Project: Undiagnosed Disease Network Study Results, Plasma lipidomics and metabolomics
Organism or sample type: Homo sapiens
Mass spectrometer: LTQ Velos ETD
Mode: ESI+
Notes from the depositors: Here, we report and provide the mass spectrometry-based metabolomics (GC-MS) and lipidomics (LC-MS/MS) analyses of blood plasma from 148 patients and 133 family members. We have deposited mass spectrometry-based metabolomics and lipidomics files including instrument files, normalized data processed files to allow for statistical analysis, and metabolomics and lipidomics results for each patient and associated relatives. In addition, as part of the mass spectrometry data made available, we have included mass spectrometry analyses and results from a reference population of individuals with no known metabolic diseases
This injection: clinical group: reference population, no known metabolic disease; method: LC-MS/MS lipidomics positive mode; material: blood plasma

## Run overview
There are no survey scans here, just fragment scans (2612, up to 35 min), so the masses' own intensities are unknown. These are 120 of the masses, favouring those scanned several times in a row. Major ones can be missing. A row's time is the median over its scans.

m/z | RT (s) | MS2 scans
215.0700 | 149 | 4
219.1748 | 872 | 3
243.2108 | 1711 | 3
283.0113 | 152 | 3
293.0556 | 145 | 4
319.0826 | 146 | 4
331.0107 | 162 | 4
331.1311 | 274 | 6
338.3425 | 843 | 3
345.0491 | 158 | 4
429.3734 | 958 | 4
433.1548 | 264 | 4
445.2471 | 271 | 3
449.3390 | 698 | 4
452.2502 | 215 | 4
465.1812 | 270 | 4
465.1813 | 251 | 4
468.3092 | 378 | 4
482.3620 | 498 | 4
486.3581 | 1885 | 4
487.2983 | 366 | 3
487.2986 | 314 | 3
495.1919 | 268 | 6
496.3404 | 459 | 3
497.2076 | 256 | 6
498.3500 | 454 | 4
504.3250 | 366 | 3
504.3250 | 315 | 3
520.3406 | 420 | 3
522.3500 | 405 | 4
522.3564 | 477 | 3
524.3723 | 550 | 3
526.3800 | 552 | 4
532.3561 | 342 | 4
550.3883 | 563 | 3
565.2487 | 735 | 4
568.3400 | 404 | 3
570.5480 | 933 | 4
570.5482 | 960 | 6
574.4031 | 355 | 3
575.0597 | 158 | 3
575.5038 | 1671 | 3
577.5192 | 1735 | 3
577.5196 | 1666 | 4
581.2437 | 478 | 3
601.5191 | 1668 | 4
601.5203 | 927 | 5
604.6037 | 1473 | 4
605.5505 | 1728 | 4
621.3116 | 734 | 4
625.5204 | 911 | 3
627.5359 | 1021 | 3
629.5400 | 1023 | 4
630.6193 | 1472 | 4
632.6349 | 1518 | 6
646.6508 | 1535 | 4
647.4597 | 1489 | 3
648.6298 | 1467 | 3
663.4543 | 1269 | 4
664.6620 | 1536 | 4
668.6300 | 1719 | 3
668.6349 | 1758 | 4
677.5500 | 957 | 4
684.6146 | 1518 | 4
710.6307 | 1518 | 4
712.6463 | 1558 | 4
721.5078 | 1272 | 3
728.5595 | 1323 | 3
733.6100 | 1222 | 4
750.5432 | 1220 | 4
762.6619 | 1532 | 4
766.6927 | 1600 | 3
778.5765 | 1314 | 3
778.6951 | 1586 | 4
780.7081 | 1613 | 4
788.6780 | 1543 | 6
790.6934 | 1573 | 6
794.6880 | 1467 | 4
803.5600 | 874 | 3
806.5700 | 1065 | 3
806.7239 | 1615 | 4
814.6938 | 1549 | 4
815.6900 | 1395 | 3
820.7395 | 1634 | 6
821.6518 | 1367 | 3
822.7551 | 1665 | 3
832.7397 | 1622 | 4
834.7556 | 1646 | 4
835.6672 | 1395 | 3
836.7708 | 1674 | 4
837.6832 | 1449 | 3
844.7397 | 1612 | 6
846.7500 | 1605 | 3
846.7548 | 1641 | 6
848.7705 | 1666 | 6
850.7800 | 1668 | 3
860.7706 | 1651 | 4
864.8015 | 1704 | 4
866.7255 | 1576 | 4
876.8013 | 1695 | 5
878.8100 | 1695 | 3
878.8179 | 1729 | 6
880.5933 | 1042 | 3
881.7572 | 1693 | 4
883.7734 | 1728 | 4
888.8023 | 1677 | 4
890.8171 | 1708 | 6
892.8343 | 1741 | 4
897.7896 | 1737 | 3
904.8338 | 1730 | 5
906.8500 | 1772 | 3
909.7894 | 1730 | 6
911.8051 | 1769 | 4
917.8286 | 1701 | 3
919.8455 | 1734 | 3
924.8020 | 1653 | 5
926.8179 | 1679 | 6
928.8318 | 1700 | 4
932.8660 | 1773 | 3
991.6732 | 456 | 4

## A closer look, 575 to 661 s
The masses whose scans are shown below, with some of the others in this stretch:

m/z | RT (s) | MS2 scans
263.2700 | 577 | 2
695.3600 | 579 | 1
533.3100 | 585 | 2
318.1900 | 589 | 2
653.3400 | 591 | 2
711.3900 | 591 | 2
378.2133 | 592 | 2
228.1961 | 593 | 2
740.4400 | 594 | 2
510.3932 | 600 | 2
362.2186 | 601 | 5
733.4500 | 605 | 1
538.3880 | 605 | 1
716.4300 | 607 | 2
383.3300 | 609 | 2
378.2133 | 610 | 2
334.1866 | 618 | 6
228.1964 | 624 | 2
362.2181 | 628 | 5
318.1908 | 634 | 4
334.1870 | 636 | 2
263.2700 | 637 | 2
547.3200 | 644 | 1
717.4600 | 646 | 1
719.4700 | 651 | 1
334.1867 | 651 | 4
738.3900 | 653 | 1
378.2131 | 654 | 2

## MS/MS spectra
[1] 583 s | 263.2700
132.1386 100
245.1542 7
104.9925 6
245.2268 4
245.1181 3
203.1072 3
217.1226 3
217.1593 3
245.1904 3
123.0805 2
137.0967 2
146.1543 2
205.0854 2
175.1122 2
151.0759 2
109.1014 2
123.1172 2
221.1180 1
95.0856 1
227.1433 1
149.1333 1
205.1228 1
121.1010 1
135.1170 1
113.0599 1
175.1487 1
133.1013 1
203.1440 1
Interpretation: Tentative composition C14H35N2O2+.
Peak formulas, by exact mass: 132.1386 C7H18NO+

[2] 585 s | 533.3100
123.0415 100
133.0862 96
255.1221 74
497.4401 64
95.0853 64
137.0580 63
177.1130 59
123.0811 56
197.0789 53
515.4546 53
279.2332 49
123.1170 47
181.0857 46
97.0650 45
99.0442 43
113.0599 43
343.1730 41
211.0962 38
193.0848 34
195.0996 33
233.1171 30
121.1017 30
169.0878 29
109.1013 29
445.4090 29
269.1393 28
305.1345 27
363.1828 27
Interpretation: Tentative composition C30H45O8+. This scan alone may not settle the call.
Peak formulas, by exact mass: 95.0853 C7H11+; 97.0650 C6H9O+; 99.0442 C5H7O2+; 109.1013 C8H13+; 113.0599 C6H9O2+; 121.1017 C9H13+; 123.0811 C8H11O+; 123.1170 C9H15+; 181.0857 C10H13O3+; 211.0962 C11H15O4+; 233.1171 C14H17O3+; 269.1393 C14H21O5+; 279.2332 C18H31O2+

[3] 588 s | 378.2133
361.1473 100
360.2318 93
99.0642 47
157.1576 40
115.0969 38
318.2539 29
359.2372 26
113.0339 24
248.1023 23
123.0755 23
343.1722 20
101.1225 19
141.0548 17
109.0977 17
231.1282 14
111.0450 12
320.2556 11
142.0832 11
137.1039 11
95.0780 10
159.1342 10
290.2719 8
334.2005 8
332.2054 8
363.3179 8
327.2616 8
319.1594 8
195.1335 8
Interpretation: Fragments with one fitting formula: 141.0548 C7H9O3+.

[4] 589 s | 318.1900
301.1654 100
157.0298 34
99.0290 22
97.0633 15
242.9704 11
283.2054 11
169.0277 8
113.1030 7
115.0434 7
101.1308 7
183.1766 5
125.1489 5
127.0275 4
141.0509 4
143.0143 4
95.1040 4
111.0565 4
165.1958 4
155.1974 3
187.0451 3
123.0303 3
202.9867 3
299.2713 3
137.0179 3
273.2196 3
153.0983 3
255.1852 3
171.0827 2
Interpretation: Tentative composition C15H28NO6+. This scan alone may not settle the call.
Peak formulas, by exact mass: 301.1654 C15H25O6+ (loss of NH3)

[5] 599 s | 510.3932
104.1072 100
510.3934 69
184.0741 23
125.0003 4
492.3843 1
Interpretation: Probably LPC O-18:0, C26H56NO6P, as [M+H]+.
Peak formulas, by exact mass: 104.1072 C5H14NO+; 125.0003 C2H6O4P+; 184.0741 C5H15NO4P+; 510.3934 precursor

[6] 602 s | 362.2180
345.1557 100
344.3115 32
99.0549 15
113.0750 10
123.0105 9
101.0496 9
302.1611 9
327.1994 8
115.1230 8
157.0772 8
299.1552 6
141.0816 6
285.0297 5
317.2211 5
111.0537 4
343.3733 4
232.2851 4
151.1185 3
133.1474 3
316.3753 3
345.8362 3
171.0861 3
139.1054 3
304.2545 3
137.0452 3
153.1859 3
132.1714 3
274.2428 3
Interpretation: The ion is C17H32NO7+. This scan alone may not settle the call. Some main peaks are unassigned, so the spectrum may be mixed.

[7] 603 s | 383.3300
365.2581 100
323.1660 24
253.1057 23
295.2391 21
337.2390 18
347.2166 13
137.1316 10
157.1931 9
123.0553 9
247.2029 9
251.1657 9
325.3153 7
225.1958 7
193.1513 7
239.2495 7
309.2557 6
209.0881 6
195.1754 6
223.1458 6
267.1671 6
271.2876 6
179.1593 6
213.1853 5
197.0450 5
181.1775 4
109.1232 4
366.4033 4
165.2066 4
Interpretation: Tentative composition C27H43O+. This scan alone may not settle the call.

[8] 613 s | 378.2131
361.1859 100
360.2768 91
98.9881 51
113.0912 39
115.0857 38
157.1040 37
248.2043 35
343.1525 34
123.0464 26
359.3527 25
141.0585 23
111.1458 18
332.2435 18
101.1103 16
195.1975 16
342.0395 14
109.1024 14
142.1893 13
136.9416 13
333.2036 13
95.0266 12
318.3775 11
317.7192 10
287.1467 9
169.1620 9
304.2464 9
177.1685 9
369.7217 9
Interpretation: Precursor loses NH3 to 361.1859.

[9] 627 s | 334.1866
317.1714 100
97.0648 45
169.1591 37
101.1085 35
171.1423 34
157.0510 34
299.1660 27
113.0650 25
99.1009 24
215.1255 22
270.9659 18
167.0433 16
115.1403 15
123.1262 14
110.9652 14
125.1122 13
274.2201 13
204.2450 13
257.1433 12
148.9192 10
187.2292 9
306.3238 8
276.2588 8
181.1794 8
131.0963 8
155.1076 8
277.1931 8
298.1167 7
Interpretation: Fragments with one fitting formula: 169.1591 C11H21O+, 157.0510 C8H5N4+, 155.1076 C9H15O2+, 97.0648 C6H9O+.

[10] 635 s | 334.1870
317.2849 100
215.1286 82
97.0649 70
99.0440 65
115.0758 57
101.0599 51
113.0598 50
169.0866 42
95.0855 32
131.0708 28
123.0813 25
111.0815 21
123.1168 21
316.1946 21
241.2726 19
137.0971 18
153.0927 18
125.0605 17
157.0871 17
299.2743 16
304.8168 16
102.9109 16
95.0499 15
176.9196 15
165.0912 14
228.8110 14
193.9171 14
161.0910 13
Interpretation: Tentative composition C15H28NO7+. This spectrum alone may not be enough to confirm it.
Peak formulas, by exact mass: 95.0499 C6H7O+; 95.0855 C7H11+; 97.0649 C6H9O+; 99.0440 C5H7O2+; 101.0599 C5H9O2+; 111.0815 C7H11O+; 113.0598 C6H9O2+; 115.0758 C6H11O2+; 123.0813 C8H11O+; 123.1168 C9H15+; 125.0605 C7H9O2+; 131.0708 C6H11O3+; 137.0971 C9H13O+; 157.0871 C8H13O3+; 165.0912 C10H13O2+; 169.0866 C9H13O3+; 215.1286 C11H19O4+

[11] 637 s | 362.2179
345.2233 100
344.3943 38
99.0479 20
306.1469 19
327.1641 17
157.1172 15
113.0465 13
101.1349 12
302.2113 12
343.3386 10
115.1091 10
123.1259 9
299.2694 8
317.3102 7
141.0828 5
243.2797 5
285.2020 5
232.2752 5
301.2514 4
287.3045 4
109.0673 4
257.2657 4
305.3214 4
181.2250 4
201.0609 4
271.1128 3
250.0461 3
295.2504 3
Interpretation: The ion is C17H32NO7+. This scan alone may not settle the call. Some main peaks are unassigned, so the spectrum may be mixed.

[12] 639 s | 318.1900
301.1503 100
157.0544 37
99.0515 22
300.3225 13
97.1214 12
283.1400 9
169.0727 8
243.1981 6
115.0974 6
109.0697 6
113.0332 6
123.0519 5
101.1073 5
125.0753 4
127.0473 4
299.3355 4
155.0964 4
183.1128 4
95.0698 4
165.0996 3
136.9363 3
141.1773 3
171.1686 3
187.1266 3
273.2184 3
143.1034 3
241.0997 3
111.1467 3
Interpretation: The ion is C15H28NO6+. This scan alone may not settle the call.

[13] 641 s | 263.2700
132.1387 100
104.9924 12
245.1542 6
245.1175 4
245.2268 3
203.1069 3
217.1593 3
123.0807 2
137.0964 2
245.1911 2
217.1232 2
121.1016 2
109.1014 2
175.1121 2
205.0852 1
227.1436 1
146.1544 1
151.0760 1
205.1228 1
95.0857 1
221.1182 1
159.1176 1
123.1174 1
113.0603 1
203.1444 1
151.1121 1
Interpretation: Tentative composition C14H35N2O2+.
Peak formulas, by exact mass: 132.1387 C7H18NO+

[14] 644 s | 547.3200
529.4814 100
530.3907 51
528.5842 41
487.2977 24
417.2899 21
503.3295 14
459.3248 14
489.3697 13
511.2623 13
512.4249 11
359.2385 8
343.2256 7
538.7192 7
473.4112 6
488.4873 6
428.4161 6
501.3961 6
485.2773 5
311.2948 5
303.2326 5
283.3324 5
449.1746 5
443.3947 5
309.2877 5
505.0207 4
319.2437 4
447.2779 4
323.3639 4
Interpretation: Precursor loses CO2 to 503.3295, C2H4O2 to 487.2977.

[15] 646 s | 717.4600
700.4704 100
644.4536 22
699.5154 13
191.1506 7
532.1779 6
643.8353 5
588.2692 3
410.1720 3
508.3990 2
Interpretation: Tentative composition C42H61N4O6+. This scan alone may not settle the call. Some main peaks are unassigned, so the spectrum may be mixed.

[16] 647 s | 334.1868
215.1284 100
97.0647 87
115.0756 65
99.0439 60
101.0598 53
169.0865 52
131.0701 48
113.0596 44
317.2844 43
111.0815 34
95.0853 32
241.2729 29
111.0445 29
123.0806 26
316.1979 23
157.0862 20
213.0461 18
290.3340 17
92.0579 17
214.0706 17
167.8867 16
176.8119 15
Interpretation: Tentative composition C15H28NO7+. This spectrum alone may not be enough to confirm it.
Peak formulas, by exact mass: 95.0853 C7H11+; 97.0647 C6H9O+; 99.0439 C5H7O2+; 101.0598 C5H9O2+; 111.0445 C6H7O2+; 111.0815 C7H11O+; 113.0596 C6H9O2+; 115.0756 C6H11O2+; 123.0806 C8H11O+; 131.0701 C6H11O3+; 157.0862 C8H13O3+; 169.0865 C9H13O3+; 215.1284 C11H19O4+

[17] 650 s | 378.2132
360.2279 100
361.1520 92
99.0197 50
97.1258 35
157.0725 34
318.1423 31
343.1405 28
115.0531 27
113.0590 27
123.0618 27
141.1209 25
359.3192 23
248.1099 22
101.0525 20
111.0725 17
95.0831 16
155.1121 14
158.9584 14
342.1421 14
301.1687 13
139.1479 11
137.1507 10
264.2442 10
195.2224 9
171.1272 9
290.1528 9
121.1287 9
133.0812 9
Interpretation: Fragments with one fitting formula: 139.1479 C10H19+, 99.0197 C3H3N2O2+.

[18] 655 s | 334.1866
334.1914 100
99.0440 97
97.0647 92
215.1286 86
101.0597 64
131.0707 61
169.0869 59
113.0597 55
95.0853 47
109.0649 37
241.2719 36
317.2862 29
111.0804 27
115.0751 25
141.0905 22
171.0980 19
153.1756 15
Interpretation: Tentative composition C15H28NO7+. This spectrum alone may not be enough to confirm it.
Peak formulas, by exact mass: 95.0853 C7H11+; 97.0647 C6H9O+; 99.0440 C5H7O2+; 101.0597 C5H9O2+; 109.0649 C7H9O+; 111.0804 C7H11O+; 113.0597 C6H9O2+; 115.0751 C6H11O2+; 131.0707 C6H11O3+; 141.0905 C8H13O2+; 169.0869 C9H13O3+; 215.1286 C11H19O4+

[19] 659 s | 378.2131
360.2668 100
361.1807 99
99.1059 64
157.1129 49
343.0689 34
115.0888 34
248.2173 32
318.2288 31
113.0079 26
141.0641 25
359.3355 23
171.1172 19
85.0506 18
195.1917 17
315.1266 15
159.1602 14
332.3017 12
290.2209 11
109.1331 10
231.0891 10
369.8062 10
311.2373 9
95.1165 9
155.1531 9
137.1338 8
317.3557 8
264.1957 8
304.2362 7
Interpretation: Fragments with one fitting formula: 171.1172 C13H15+, 159.1602 C7H19N4+.

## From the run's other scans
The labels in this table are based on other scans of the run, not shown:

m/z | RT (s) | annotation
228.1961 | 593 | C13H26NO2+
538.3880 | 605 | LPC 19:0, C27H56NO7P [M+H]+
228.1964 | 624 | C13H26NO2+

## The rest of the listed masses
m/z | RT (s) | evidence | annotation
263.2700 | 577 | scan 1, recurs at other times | tentatively C14H35N2O2+ (perhaps background, or a peak's tail)
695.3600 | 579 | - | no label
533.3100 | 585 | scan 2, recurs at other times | tentatively C30H45O8+ (perhaps background, or a peak's tail)
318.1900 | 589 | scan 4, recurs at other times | tentatively C15H28NO6+ (perhaps background, or a peak's tail)
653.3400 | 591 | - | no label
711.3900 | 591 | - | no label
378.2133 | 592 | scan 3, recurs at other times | no label (perhaps background, or a peak's tail)
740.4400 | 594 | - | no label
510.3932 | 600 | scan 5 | likely LPC O-18:0, C26H56NO6P [M+H]+
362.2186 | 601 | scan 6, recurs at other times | probably C17H32NO7+ (the spectrum may be mixed) (perhaps background, or a peak's tail)
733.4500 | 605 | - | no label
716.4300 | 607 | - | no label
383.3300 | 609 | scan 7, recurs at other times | tentatively C27H43O+ (perhaps background, or a peak's tail)
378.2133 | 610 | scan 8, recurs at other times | no label (perhaps background, or a peak's tail)
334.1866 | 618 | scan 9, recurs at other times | no label (perhaps background, or a peak's tail)
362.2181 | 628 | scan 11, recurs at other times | probably C17H32NO7+ (the spectrum may be mixed) (perhaps background, or a peak's tail)
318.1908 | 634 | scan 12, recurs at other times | probably C15H28NO6+ (perhaps background, or a peak's tail)
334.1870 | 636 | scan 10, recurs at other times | tentatively C15H28NO7+ (perhaps background, or a peak's tail)
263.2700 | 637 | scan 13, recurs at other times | tentatively C14H35N2O2+ (perhaps background, or a peak's tail)
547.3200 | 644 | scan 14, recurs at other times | no label (perhaps background, or a peak's tail)
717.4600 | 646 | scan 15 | tentatively C42H61N4O6+ (the spectrum may be mixed)
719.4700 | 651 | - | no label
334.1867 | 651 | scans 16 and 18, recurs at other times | tentatively C15H28NO7+ (perhaps background, or a peak's tail)
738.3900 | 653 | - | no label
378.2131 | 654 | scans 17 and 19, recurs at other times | no label (perhaps background, or a peak's tail)